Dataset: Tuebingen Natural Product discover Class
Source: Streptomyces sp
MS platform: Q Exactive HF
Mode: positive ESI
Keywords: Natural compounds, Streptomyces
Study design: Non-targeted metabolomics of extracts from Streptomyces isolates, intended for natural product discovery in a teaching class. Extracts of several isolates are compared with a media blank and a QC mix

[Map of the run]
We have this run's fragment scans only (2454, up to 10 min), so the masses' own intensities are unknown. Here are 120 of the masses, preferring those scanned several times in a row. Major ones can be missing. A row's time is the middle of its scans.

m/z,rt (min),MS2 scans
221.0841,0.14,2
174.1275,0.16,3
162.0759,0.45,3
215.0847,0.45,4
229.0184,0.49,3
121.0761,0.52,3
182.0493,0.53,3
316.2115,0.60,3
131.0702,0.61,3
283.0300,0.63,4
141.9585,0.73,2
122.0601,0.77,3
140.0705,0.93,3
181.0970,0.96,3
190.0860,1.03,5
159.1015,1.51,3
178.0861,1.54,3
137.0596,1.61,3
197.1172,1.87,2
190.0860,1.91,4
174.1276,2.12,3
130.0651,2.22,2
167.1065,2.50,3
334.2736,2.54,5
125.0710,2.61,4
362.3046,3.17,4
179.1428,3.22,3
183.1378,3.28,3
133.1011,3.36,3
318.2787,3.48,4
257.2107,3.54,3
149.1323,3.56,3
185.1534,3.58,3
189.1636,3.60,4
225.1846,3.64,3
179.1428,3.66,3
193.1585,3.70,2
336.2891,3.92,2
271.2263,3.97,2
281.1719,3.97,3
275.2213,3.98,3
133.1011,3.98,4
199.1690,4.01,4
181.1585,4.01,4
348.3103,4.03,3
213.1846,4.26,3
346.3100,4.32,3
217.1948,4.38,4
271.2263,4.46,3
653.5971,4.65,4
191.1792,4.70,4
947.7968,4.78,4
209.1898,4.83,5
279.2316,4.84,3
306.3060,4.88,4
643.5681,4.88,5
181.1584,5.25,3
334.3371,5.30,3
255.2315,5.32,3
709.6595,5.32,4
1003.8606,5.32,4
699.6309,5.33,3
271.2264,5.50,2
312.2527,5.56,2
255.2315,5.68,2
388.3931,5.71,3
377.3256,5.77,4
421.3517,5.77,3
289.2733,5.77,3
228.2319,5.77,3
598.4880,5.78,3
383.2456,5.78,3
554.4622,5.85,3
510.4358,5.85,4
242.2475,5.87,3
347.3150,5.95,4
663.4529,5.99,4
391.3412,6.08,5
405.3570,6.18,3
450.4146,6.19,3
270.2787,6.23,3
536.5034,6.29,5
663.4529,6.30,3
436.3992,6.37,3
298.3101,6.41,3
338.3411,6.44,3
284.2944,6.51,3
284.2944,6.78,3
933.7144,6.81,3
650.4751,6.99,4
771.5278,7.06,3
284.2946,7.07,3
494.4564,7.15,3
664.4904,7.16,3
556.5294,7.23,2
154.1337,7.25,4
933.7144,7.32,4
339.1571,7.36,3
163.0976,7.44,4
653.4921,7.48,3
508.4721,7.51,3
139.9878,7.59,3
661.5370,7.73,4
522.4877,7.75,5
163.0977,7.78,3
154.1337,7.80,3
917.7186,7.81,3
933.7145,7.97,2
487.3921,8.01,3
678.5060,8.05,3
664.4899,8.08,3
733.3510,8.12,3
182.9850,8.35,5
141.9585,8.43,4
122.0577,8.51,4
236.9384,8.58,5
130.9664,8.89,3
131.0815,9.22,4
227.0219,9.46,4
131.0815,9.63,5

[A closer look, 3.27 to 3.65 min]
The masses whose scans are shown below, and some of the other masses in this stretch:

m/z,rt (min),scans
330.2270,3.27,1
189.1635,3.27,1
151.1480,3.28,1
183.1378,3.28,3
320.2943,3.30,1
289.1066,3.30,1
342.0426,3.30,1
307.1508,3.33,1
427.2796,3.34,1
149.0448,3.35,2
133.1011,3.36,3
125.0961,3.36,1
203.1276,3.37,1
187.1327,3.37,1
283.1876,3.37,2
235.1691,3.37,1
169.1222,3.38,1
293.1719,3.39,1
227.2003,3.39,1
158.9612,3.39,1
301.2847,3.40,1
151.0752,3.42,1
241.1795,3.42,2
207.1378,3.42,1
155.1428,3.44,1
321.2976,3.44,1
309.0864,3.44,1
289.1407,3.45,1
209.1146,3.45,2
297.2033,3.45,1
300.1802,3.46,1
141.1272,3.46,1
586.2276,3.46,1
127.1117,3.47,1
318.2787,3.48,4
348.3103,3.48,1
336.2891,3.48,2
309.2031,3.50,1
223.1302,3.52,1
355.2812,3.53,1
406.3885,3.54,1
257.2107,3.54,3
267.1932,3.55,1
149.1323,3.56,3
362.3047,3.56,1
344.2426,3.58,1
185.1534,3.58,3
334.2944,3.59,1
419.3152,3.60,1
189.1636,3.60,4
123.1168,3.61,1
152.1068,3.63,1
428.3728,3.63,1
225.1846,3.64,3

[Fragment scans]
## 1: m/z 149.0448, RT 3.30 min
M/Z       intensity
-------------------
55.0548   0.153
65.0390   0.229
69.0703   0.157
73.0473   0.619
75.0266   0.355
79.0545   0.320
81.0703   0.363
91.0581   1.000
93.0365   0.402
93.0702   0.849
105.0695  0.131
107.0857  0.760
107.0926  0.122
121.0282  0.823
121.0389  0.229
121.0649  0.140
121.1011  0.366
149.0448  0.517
Low-mass fragments fit 79.0545 C6H7+.

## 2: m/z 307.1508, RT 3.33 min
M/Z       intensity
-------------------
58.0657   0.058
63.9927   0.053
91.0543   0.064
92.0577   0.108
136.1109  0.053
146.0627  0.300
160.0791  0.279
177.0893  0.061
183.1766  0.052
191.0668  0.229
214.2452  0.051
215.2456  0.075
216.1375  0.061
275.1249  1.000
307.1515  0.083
Ranked ion formulas (unconfirmed): C13H27N2O2S2+, score 0.15. Mass differences fit CH4O to 275.1249. Low-mass fragments fit 91.0543 C7H7+, 58.0657 C3H8N+.

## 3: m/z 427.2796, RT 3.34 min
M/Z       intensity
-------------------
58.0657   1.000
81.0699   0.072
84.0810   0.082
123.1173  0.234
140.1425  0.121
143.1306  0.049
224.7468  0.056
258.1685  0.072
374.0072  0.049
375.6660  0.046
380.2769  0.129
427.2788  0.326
C22H39N2O6+; most likely C22H38N2O6 as [M+H]+. No structure assigned. Estimated probability 0.76.
Peak formulas, by exact mass: 427.2788: C22H39N2O6+ (precursor); 123.1173: C9H15+; 84.0810: C5H10N+; 81.0699: C6H9+; 58.0657: C3H8N+

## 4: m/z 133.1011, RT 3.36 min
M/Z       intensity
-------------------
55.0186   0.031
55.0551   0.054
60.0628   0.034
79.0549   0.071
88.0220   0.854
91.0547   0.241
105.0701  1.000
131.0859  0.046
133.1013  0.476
Composition C10H13+; not identified further. Estimated probability 1.00.
Peak formulas, by exact mass: 133.1013: C10H13+ (precursor); 105.0701: C8H9+ (loss of C2H4); 91.0547: C7H7+ (loss of C3H6); 79.0549: C6H7+ (loss of C4H6); 55.0551: C4H7+ (loss of C6H6)

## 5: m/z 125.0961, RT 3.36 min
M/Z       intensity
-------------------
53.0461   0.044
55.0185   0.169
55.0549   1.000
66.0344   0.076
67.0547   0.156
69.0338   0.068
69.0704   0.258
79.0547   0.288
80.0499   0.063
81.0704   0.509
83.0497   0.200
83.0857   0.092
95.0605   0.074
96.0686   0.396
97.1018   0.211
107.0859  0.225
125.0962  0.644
Composition C8H13O+; not identified further. Estimated probability 1.00.
Peak formulas, by exact mass: 125.0962: C8H13O+ (precursor); 107.0859: C8H11+ (loss of H2O); 97.1018: C7H13+ (loss of CO); 83.0857: C6H11+ (loss of C2H2O); 83.0497: C5H7O+ (loss of C3H6); 81.0704: C6H9+ (loss of C2H4O); 79.0547: C6H7+ (loss of C2H6O); 69.0704: C5H9+ (loss of C3H4O); 69.0338: C4H5O+ (loss of C4H8); 67.0547: C5H7+ (loss of C3H6O); 55.0549: C4H7+ (loss of C4H6O); 55.0185: C3H3O+ (loss of C5H10)

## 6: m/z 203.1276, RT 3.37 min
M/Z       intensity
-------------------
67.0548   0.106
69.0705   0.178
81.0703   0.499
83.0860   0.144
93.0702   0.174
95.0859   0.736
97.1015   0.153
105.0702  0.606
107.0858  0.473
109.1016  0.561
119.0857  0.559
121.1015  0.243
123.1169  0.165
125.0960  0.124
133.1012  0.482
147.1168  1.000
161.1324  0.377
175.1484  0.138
C10H19O4+; most likely C10H18O4 as [M+H]+. No structure assigned. Estimated probability 0.82.
Ranked candidates for C10H18O4 [M+H]+: 7% Sebacic acid, O=C(O)CCCCCCCCC(=O)O; 3% Dibutyl oxalate, CCCCOC(=O)C(=O)OCCCC; 90% other
Peak formulas, by exact mass: 125.0960: C8H13O+ (loss of C2H6O3); 123.1169: C9H15+ (loss of CH4O4); 121.1015: C9H13+; 119.0857: C9H11+; 109.1016: C8H13+ (loss of C2H6O4); 107.0858: C8H11+; 105.0702: C8H9+; 97.1015: C7H13+; 95.0859: C7H11+; 93.0702: C7H9+; 83.0860: C6H11+; 81.0703: C6H9+; 69.0705: C5H9+; 67.0548: C5H7+

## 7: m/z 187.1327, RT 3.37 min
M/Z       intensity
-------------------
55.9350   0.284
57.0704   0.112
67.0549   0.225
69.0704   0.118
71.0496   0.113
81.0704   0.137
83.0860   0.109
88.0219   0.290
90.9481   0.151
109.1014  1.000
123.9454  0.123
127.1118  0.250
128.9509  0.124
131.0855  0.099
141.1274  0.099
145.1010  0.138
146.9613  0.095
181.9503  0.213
Ranked ion formulas (unconfirmed): C10H19O3+, score 0.64. Top candidate: [M+H]+ of C10H18O3. Assuming C10H19O3+: assigned product ions: 141.1274 C9H17O+, 127.1118 C8H15O+, 109.1014 C8H13+, 83.0860 C6H11+, 81.0704 C6H9+, 71.0496 C4H7O+, 69.0704 C5H9+, 67.0549 C5H7+, 57.0704 C4H9+. Mass differences fit C2H4O2 to 127.1118.

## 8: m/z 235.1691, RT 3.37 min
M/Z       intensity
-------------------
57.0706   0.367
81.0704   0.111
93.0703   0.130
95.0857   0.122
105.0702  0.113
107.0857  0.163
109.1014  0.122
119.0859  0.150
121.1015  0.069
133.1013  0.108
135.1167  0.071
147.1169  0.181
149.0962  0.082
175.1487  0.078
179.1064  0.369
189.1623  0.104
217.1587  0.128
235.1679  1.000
Mass differences fit H2O to 217.1587, C4H8 to 179.1064, C2H4O2 to 175.1487. Low-mass fragments fit 149.0962 C10H13O+, 147.1169 C11H15+, 135.1167 C10H15+, 133.1013 C10H13+, 121.1015 C9H13+, 119.0859 C9H11+, 109.1014 C8H13+, 107.0857 C8H11+, 105.0702 C8H9+, 95.0857 C7H11+, 93.0703 C7H9+, 81.0704 C6H9+.

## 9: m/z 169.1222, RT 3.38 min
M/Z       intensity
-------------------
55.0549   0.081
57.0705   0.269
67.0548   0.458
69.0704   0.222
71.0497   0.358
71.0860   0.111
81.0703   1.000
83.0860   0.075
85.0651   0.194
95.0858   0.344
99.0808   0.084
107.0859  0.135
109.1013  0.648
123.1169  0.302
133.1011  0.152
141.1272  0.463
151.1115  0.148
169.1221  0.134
Composition C10H17O2+; not identified further. Estimated probability 1.00.
Peak formulas, by exact mass: 169.1221: C10H17O2+ (precursor); 151.1115: C10H15O+ (loss of H2O); 141.1272: C9H17O+ (loss of CO); 133.1011: C10H13+ (loss of 2 H2O); 123.1169: C9H15+ (loss of CH2O2); 109.1013: C8H13+ (loss of C2H4O2); 107.0859: C8H11+ (loss of C2H6O2); 99.0808: C6H11O+ (loss of C4H6O); 95.0858: C7H11+ (loss of C3H6O2); 85.0651: C5H9O+ (loss of C5H8O); 83.0860: C6H11+ (loss of C4H6O2); 81.0703: C6H9+ (loss of C4H8O2); 71.0860: C5H11+ (loss of C5H6O2); 71.0497: C4H7O+ (loss of C6H10O); 69.0704: C5H9+; 67.0548: C5H7+; 57.0705: C4H9+; 55.0549: C4H7+

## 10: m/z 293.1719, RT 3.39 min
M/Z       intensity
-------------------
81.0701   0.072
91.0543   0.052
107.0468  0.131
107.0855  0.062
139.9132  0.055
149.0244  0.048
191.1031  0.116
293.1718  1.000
Composition C15H26NaO4+; not identified further. Another ion of the same compound would help confirm this. Estimated probability 0.91.
Peak formulas, by exact mass: 293.1718: C15H26NaO4+ (precursor); 107.0855: C8H11+; 107.0468: C5H8NaO+; 91.0543: C7H7+; 81.0701: C6H9+

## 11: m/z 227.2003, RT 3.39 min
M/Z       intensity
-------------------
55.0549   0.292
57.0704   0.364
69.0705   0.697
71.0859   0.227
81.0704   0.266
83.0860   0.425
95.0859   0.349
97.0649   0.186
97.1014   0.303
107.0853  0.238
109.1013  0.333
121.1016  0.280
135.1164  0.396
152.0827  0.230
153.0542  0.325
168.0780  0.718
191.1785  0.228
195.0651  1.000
Low-mass fragments fit 109.1013 C8H13+, 97.1014 C7H13+, 97.0649 C6H9O+, 95.0859 C7H11+, 83.0860 C6H11+, 81.0704 C6H9+, 71.0859 C5H11+, 69.0705 C5H9+, 57.0704 C4H9+.

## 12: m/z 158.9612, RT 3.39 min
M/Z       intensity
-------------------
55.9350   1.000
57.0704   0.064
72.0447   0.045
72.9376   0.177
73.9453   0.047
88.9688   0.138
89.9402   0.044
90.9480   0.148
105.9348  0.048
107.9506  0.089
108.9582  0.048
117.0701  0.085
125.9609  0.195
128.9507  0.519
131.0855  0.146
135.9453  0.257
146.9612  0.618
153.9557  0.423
Reads as inorganic or metal-containing ion. Estimated probability 0.80.

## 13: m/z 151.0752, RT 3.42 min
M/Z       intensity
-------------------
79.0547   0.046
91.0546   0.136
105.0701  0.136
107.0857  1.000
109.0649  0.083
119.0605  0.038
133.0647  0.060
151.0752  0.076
C9H11O2+; most likely C9H10O2 as [M+H]+. No structure assigned. Estimated probability 0.99. Likely class: Benzene and substituted derivatives.
Ranked candidates for C9H10O2 [M+H]+: 23% 3,4-Dimethylbenzoic acid, Cc1ccc(C(=O)O)cc1C; 9% Hydrocinnamic acid, O=C(O)CCc1ccccc1; 8% 3,5-dimethylbenzoic acid, Cc1cc(C)cc(C(=O)O)c1; 7% 2,3-dimethylbenzoic acid, Cc1cccc(C(=O)O)c1C; 5% 2,4-dimethylbenzoic acid, Cc1ccc(C(=O)O)c(C)c1; 48% other
Peak formulas, by exact mass: 151.0752: C9H11O2+ (precursor); 133.0647: C9H9O+ (loss of H2O); 109.0649: C7H9O+ (loss of C2H2O); 107.0857: C8H11+ (loss of CO2); 105.0701: C8H9+ (loss of CH2O2); 91.0546: C7H7+ (loss of C2H4O2); 79.0547: C6H7+ (loss of C3H4O2)

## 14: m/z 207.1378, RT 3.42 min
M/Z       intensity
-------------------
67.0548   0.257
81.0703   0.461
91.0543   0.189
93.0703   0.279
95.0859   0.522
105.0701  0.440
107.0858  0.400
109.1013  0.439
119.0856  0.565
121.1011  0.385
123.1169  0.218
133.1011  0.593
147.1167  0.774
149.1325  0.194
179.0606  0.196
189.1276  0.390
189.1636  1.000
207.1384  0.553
Composition C13H19O2+; not identified further. Estimated probability 0.99.
Peak formulas, by exact mass: 207.1384: C13H19O2+ (precursor); 189.1276: C13H17O+ (loss of H2O); 149.1325: C11H17+ (loss of C2H2O2); 147.1167: C11H15+ (loss of C2H4O2); 133.1011: C10H13+ (loss of C3H6O2); 123.1169: C9H15+ (loss of C4H4O2); 121.1011: C9H13+ (loss of C4H6O2); 119.0856: C9H11+ (loss of C4H8O2); 109.1013: C8H13+ (loss of C5H6O2); 107.0858: C8H11+; 105.0701: C8H9+; 95.0859: C7H11+; 93.0703: C7H9+; 91.0543: C7H7+; 81.0703: C6H9+; 67.0548: C5H7+

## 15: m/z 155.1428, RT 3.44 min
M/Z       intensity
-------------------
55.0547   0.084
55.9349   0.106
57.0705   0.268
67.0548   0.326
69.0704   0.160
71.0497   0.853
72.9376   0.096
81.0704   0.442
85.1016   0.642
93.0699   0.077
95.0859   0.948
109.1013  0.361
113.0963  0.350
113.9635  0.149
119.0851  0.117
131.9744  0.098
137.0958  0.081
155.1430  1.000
C10H19O+; most likely C10H18O as [M+H]+. No structure assigned. Estimated probability 0.77.
Peak formulas, by exact mass: 155.1430: C10H19O+ (precursor); 113.0963: C7H13O+ (loss of C3H6); 109.1013: C8H13+ (loss of C2H6O); 95.0859: C7H11+ (loss of C3H8O); 93.0699: C7H9+; 85.1016: C6H13+ (loss of C4H6O); 81.0704: C6H9+ (loss of C4H10O); 71.0497: C4H7O+ (loss of C6H12); 69.0704: C5H9+ (loss of C5H10O); 67.0548: C5H7+ (loss of C5H12O); 57.0705: C4H9+ (loss of C6H10O); 55.0547: C4H7+

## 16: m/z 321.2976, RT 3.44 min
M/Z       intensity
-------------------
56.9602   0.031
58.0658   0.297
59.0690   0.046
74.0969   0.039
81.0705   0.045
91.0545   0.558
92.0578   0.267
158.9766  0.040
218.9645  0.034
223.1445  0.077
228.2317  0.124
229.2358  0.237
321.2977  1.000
Ion formula probably C21H38NO+. What was isolated is the M+1 isotope of that ion. Estimated probability 0.53.

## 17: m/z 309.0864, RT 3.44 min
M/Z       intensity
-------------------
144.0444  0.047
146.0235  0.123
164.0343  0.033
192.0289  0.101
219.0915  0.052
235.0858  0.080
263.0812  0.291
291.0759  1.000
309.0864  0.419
C17H13N2O4+; most likely C17H12N2O4 as [M+H]+. No structure assigned.

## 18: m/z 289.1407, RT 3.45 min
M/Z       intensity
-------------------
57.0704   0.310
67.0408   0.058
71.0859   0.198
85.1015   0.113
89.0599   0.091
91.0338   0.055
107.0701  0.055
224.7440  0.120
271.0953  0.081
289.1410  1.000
Ion formula probably C15H22NaO4+. Another ion of the same compound would help confirm this. Estimated probability 0.75.
Peak formulas, by exact mass: 289.1410: C15H22NaO4+ (precursor); 107.0701: C4H11O3+; 85.1015: C6H13+; 71.0859: C5H11+; 57.0704: C4H9+

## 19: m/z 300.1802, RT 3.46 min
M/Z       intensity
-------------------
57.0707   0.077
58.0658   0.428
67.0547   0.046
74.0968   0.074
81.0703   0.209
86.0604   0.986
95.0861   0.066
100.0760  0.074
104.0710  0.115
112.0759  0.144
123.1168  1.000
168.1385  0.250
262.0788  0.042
Composition C15H26NO5+; not identified further. Estimated probability 1.00.
Peak formulas, by exact mass: 168.1385: C10H18NO+; 123.1168: C9H15+; 112.0759: C6H10NO+; 104.0710: C4H10NO2+; 100.0760: C5H10NO+; 95.0861: C7H11+; 86.0604: C4H8NO+; 81.0703: C6H9+; 74.0968: C4H12N+; 67.0547: C5H7+; 58.0658: C3H8N+; 57.0707: C4H9+

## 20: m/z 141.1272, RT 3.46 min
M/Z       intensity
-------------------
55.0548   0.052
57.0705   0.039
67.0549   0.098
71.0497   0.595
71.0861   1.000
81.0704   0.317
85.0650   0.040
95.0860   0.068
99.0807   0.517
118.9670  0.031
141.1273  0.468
C9H17O+; most likely C9H16O as [M+H]+. No structure assigned. Estimated probability 0.75.
Ranked candidates for C9H16O [M+H]+: 12% 1-Nonen-4-one, C=CCC(=O)CCCCC; 88% other
Peak formulas, by exact mass: 141.1273: C9H17O+ (precursor); 99.0807: C6H11O+ (loss of C3H6); 95.0860: C7H11+ (loss of C2H6O); 81.0704: C6H9+ (loss of C3H8O); 71.0861: C5H11+ (loss of C4H6O); 71.0497: C4H7O+ (loss of C5H10); 67.0549: C5H7+ (loss of C4H10O); 55.0548: C4H7+ (loss of C5H10O)

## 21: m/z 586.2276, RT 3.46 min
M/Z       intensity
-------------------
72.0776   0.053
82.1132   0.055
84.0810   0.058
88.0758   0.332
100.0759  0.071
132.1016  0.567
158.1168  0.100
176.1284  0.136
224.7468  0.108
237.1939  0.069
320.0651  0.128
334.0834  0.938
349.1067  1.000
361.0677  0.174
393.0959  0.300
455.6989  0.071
[M+H]+ of C30H35NO11; probably Pyrromycin, CCC1(O)CC(OC2CC(N(C)C)C(O)C(C)O2)c2c(cc3c(c2O)C(=O)c2c(O)ccc(O)c2C3=O)C1C(=O)OC or a near isomer. Estimated probability 0.90. Likely class: Anthracyclines.
Ranked candidates for C30H35NO11 [M+H]+: 43% Pyrromycin, CCC1(O)CC(OC2CC(N(C)C)C(O)C(C)O2)c2c(cc3c(c2O)C(=O)c2c(O)ccc(O)c2C3=O)C1C(=O)OC; 31% Epelmycin D, CCC1(O)CC(OC2CC(N(C)C)C(O)C(C)O2)c2c(O)c3c(c(O)c2C1C(=O)OC)C(=O)c1cccc(O)c1C3=O; 7% CCC1(O)CC(OC2CC(N(C)C)C(O)C(C)O2)c2c(cc3c(c2O)C(=O)c2c(O)cc(O)cc2C3=O)C1C(=O)OC; 19% other
Peak formulas, by exact mass: 349.1067: C21H17O5+; 334.0834: C20H14O5+•; 176.1284: C8H18NO3+; 132.1016: C6H14NO2+; 100.0759: C5H10NO+; 88.0758: C4H10NO+; 84.0810: C5H10N+

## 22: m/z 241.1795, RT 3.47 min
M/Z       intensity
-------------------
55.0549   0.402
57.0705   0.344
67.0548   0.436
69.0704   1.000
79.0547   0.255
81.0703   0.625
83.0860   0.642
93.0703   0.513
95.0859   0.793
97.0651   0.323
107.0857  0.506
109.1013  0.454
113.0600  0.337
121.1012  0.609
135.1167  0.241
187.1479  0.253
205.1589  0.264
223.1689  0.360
Composition C14H25O3+; not identified further. Estimated probability 1.00.
Ranked candidates for C14H26O4 [M+H-H2O]+: 41% Tetradecanedioic acid, O=C(O)CCCCCCCCCCCCC(=O)O; 59% other
Peak formulas, by exact mass: 223.1689: C14H23O2+ (loss of H2O); 205.1589: C14H21O+ (loss of 2 H2O); 187.1479: C14H19+ (loss of 3 H2O); 135.1167: C10H15+; 121.1012: C9H13+; 113.0600: C6H9O2+; 109.1013: C8H13+; 107.0857: C8H11+; 97.0651: C6H9O+; 95.0859: C7H11+; 93.0703: C7H9+; 83.0860: C6H11+; 81.0703: C6H9+; 79.0547: C6H7+; 69.0704: C5H9+; 67.0548: C5H7+; 57.0705: C4H9+; 55.0549: C4H7+

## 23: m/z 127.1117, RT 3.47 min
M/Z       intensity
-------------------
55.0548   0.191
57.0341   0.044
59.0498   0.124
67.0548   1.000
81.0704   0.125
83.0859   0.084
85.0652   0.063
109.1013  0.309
Composition C8H15O+; not identified further. Estimated probability 1.00.
Peak formulas, by exact mass: 109.1013: C8H13+ (loss of H2O); 85.0652: C5H9O+ (loss of C3H6); 83.0859: C6H11+ (loss of C2H4O); 81.0704: C6H9+ (loss of C2H6O); 67.0548: C5H7+ (loss of C3H8O); 59.0498: C3H7O+ (loss of C5H8); 57.0341: C3H5O+ (loss of C5H10); 55.0548: C4H7+ (loss of C4H8O)

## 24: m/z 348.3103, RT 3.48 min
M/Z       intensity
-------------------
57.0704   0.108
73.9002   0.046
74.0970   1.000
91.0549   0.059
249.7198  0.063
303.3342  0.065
Ion formula probably C19H42NO4+. Estimated probability 0.75.
Peak formulas, by exact mass: 91.0549: C7H7+; 74.0970: C4H12N+; 57.0704: C4H9+

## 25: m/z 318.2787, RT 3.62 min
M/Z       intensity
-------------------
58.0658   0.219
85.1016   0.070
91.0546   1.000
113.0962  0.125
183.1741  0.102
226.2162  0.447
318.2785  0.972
C21H36NO+; most likely C21H36NO as [M]+. No structure assigned. Estimated probability 0.86. Likely class: Benzene and substituted derivatives.
Ranked candidates for C21H36NO [M]+: 18% CCCCCCC(=O)CCCCC[N+](C)(C)Cc1ccccc1 (in silico); 82% other
Peak formulas, by exact mass: 318.2785: C21H36NO+ (precursor); 226.2162: C14H28NO+ (loss of C7H8); 183.1741: C12H23O+; 113.0962: C7H13O+; 91.0546: C7H7+; 85.1016: C6H13+; 58.0658: C3H8N+

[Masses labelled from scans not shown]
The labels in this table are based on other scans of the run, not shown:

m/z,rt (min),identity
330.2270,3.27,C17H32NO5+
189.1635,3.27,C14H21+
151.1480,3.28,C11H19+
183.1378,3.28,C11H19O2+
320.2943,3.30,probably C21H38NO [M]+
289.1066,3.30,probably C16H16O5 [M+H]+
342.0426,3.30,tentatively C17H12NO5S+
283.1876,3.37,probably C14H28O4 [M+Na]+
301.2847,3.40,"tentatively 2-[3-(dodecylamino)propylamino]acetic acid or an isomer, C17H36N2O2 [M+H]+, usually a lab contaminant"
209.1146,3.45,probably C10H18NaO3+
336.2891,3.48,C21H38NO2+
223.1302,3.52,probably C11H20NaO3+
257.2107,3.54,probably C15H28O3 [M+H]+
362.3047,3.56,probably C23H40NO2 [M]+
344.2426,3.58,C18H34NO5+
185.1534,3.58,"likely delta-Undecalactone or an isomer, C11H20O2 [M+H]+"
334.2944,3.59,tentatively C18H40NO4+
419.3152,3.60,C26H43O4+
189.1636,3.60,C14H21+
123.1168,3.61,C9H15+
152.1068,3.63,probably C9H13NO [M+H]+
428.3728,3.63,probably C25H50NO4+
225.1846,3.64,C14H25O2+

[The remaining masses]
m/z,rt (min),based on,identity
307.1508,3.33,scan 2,unknown
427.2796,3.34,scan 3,probably C22H38N2O6 [M+H]+
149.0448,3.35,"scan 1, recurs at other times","unknown (perhaps background, or a peak's tail)"
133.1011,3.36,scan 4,C10H13+
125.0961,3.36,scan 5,C8H13O+
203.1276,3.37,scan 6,probably C10H18O4 [M+H]+
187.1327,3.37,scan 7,unknown
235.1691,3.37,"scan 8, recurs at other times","unknown (perhaps background, or a peak's tail)"
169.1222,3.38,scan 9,C10H17O2+
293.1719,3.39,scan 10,probably C15H26NaO4+
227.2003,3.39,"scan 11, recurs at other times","unknown (perhaps background, or a peak's tail)"
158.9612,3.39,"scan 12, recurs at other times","probably an inorganic or metal-containing ion (perhaps background, or a peak's tail)"
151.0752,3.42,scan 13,probably C9H10O2 [M+H]+
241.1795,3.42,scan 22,C14H25O3+
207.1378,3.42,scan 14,C13H19O2+
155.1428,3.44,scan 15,probably C10H18O [M+H]+
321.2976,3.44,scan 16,perhaps an isotope peak of C21H38NO+
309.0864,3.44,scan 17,probably C17H12N2O4 [M+H]+
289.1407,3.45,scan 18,tentatively C15H22NaO4+
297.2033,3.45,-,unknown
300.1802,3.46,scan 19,C15H26NO5+
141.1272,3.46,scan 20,probably C9H16O [M+H]+
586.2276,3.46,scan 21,"likely Pyrromycin or an isomer, C30H35NO11 [M+H]+"
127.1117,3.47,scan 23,C8H15O+
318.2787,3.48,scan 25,probably C21H36NO [M]+
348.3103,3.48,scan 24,tentatively C19H42NO4+
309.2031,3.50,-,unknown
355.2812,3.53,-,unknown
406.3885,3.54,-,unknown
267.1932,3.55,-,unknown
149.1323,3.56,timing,probably [M+H-2H2O]+ of the molecule that gives 185.1534 (likely delta-Undecalactone or an isomer)

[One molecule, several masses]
- At 3.58 min, 2 masses probably come from one molecule, likely delta-Undecalactone or an isomer (C11H20O2): 185.1534 [M+H]+ and 149.1323 [M+H-2H2O]+.